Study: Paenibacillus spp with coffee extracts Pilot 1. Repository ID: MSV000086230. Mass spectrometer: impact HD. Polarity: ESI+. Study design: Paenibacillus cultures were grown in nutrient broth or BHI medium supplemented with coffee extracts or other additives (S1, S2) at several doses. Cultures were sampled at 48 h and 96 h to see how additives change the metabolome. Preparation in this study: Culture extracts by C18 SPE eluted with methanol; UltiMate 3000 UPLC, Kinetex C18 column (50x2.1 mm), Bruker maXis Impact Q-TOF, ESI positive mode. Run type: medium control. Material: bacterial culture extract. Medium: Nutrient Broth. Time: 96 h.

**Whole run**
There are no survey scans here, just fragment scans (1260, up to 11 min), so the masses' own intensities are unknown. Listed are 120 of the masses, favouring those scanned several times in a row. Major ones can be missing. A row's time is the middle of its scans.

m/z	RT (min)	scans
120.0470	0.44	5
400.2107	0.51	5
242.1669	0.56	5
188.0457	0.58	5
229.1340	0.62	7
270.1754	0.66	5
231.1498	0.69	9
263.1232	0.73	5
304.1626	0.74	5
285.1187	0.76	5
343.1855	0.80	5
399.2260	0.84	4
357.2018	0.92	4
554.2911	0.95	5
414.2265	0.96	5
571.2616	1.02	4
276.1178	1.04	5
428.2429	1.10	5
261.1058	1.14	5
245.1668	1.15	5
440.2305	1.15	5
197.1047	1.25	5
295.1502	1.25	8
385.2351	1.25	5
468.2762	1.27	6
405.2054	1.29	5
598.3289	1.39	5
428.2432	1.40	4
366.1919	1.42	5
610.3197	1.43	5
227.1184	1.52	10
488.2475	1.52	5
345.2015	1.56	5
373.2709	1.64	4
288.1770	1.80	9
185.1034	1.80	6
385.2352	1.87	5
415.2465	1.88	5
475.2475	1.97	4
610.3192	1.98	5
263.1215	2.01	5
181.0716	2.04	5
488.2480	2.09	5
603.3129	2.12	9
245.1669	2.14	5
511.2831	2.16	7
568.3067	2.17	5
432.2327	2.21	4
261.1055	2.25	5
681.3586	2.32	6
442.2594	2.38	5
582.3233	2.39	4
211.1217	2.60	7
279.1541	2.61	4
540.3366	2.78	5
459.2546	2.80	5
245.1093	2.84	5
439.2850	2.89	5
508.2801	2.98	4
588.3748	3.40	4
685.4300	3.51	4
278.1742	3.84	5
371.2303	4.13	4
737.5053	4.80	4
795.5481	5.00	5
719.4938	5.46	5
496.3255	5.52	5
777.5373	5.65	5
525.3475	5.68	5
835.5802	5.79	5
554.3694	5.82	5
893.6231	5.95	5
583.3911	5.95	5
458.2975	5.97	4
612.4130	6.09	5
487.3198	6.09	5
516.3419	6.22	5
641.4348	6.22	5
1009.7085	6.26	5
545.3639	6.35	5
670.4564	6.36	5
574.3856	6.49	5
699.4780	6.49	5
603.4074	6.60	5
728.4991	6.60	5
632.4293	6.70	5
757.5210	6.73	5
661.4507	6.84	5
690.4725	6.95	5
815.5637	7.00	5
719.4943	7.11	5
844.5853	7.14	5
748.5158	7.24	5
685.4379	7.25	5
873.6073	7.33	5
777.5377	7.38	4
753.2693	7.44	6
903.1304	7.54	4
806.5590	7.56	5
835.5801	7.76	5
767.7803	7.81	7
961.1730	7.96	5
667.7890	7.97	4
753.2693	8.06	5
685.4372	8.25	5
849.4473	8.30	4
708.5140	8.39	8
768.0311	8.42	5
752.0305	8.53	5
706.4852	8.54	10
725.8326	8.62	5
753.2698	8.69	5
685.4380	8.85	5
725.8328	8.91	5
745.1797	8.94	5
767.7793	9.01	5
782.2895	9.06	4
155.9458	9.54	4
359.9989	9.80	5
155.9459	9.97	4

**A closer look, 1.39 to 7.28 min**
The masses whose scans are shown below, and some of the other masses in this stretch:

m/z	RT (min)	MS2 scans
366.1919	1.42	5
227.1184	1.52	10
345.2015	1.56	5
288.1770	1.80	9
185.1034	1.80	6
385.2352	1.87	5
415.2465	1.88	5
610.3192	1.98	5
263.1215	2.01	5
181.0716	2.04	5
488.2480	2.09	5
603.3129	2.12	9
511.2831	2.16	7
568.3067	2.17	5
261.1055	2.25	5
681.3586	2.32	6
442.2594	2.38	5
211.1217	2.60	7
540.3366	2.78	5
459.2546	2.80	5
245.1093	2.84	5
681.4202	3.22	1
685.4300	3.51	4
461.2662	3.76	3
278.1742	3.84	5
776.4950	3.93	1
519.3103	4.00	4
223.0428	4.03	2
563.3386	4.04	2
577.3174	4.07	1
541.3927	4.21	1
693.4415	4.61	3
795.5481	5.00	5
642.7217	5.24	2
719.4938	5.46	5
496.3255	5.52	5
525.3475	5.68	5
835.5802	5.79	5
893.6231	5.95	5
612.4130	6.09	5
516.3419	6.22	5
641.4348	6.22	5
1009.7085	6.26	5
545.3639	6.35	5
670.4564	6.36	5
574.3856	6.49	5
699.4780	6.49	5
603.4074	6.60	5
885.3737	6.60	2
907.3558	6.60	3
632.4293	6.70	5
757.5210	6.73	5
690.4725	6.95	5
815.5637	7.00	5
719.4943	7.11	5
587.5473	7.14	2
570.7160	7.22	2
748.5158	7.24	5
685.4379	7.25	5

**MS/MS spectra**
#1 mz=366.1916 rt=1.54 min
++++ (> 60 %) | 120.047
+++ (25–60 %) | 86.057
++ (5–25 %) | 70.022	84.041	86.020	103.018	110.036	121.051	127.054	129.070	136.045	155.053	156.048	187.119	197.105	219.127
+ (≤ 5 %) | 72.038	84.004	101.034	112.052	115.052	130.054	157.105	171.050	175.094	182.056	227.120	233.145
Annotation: Ion formula probably C19H28NO6+. This spectrum alone may not be enough to confirm it. Some main peaks are unassigned, so the spectrum may be mixed.

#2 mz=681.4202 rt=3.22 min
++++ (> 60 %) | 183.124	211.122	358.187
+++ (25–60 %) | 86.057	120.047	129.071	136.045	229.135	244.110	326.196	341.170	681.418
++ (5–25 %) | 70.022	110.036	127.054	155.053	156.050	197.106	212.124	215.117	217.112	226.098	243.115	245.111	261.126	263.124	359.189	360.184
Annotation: By mass alone: 127.054 C10H7+.

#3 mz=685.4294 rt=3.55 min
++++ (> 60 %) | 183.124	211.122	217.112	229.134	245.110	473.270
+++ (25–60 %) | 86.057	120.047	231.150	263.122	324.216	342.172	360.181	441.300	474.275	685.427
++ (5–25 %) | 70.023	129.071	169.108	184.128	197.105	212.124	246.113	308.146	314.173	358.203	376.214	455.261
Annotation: By mass alone: 169.108 C7H13N4O+.

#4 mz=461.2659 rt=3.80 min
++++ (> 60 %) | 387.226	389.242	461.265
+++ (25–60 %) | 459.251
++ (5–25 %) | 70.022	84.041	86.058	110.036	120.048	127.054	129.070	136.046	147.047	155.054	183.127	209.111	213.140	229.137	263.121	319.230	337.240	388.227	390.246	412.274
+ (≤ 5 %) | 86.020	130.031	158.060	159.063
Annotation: By mass alone: 127.054 C10H7+.

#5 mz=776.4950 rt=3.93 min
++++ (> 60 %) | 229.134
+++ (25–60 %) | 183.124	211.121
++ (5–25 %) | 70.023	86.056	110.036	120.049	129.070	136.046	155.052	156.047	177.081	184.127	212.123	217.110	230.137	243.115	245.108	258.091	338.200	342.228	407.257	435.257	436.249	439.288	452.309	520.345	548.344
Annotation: No confident match or formula.

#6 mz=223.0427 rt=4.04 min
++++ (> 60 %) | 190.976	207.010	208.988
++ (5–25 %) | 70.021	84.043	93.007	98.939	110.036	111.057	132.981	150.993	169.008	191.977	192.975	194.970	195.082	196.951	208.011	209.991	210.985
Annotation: Likely inorganic or metal-containing ion. A better scan would help confirm this.

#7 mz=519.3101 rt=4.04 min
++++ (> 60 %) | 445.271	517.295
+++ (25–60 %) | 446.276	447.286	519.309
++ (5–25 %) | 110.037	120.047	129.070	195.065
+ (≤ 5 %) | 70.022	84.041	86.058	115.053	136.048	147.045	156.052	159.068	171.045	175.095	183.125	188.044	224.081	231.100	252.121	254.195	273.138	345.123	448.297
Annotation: Ion C31H44NaO5+, likely [M+Na]+ of C31H44O5; structure open.
Annotated peaks: 195.065 = C10H11O4+ | 447.286 = C28H40NaO3+ | 519.309 = precursor

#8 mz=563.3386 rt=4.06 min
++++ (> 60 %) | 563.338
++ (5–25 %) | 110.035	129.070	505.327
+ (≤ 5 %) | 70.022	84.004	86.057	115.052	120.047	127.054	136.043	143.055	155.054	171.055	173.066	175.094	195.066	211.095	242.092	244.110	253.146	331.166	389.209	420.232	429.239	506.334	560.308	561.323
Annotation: By mass alone: 127.054 C10H7+.

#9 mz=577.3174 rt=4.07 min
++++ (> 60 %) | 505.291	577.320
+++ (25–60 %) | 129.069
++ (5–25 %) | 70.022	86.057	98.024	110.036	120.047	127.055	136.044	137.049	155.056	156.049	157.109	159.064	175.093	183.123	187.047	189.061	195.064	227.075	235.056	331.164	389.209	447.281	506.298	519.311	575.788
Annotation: By mass alone: 127.055 C10H7+, 98.024 C4H4NO2+.

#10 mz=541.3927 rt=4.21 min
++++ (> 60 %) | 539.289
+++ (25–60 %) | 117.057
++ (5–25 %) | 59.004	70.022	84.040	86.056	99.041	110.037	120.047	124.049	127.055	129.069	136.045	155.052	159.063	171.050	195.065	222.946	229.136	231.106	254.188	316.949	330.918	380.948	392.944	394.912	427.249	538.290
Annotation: By mass alone: 127.055 C10H7+.

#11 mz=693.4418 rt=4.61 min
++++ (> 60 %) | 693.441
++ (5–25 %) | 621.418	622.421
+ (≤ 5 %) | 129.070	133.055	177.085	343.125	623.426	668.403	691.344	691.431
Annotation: Likely CCCCCCCCCCOCCOCCOCCOCCOCCOCCOCCOCCOCCOCCOCCC(=O)O or a close isomer (C33H66O13, [M+Na]+).
Annotated peaks: 621.418 = C30H62NaO11+ | 693.441 = precursor

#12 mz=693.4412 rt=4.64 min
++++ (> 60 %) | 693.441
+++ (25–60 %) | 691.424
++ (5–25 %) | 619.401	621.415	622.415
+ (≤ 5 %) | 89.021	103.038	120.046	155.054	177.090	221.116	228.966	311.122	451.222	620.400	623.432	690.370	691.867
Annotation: Ion formula probably C33H66NaO13+.

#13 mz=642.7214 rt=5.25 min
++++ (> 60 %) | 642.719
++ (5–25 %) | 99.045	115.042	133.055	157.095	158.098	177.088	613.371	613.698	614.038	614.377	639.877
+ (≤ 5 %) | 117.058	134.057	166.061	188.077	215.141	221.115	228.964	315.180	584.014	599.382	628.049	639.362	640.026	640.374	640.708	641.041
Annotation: By mass alone: 99.045 C5H7O2+.

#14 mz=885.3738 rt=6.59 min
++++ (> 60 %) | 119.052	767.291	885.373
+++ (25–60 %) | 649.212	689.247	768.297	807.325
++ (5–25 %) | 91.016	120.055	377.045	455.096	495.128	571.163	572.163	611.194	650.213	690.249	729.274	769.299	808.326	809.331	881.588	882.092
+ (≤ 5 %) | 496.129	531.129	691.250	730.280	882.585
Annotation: Ion formula probably C42H61O20+. Another ion of the same compound would help confirm this.
Annotated peaks: 455.096 = C23H19O10+ | 611.194 = C28H35O15+ | 649.212 = C31H37O15+ | 689.247 = C27H45O20+ | 767.291 = C40H47O15+ | 768.297 = C40H48O15+• | 807.325 = C36H55O20+ | 885.373 = precursor

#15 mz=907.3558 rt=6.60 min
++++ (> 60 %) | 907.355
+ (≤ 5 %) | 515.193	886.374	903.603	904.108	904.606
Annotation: Ion formula probably C42H60NaO20+. A better scan would help confirm this.

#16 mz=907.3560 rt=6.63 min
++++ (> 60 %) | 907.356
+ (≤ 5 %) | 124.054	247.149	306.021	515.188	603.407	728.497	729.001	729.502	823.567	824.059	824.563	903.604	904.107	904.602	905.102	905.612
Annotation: Ion formula probably C42H60NaO20+. A better scan would help confirm this.

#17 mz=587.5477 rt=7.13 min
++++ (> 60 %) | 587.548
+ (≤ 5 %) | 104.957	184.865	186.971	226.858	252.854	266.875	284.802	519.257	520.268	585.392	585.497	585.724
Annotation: Likely inorganic or metal-containing ion. A better scan would help confirm this.

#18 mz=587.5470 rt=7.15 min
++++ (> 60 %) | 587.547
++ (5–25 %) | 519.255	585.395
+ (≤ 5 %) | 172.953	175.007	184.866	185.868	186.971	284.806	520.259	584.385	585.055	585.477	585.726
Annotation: Likely inorganic or metal-containing ion. A better scan would help confirm this.

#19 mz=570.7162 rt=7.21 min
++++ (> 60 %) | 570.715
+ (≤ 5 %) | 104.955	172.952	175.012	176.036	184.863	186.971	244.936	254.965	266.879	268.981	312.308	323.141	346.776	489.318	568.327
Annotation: Likely inorganic or metal-containing ion.

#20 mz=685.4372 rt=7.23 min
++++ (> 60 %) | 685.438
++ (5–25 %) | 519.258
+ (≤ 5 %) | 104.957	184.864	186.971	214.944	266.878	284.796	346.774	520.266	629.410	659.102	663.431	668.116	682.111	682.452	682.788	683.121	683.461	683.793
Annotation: Ion formula probably C42H63NaO4P+. Another ion of the same compound would help confirm this.

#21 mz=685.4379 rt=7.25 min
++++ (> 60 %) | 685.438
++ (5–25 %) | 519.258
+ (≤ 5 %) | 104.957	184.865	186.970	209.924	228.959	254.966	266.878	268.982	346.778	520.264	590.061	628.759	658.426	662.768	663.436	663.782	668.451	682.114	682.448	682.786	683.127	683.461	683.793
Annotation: Ion formula probably C42H63NaO4P+. Another ion of the same compound would help confirm this.

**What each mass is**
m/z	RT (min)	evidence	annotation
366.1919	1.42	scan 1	tentatively C19H28NO6+ (the spectrum may be mixed)
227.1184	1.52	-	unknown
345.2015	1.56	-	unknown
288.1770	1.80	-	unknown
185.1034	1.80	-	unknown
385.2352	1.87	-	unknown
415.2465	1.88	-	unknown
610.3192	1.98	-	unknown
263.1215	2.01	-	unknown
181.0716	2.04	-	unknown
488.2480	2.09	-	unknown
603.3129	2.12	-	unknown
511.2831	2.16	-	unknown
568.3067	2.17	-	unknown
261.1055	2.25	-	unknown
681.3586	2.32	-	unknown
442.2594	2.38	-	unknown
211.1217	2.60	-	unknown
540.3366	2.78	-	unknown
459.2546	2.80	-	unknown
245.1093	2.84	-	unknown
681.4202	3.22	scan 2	unknown
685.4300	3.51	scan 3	unknown
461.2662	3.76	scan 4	unknown
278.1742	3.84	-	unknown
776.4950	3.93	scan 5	unknown
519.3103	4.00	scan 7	probably C31H44O5 [M+Na]+
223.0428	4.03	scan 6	probably an inorganic or metal-containing ion
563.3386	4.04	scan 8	unknown
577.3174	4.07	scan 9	unknown
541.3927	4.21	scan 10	unknown
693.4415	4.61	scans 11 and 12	likely CCCCCCCCCCOCCOCCOCCOCCOCCOCCOCCOCCOCCOCCOCCC(=O)O or an isomer, C33H66O13 [M+Na]+, usually a lab contaminant
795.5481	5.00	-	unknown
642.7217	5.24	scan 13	unknown
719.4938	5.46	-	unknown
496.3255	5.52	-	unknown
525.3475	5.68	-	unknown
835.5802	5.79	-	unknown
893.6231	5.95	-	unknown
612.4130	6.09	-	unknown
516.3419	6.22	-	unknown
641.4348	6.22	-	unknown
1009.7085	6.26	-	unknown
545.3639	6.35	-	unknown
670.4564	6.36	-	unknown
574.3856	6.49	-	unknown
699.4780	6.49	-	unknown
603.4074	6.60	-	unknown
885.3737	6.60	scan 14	tentatively C42H61O20+
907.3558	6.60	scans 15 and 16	tentatively C42H60NaO20+
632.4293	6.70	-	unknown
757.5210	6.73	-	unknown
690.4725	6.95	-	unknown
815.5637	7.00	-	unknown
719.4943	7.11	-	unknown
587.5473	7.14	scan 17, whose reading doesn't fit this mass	unknown
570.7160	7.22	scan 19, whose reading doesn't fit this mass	unknown
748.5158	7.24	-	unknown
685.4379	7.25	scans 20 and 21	tentatively C42H63NaO4P+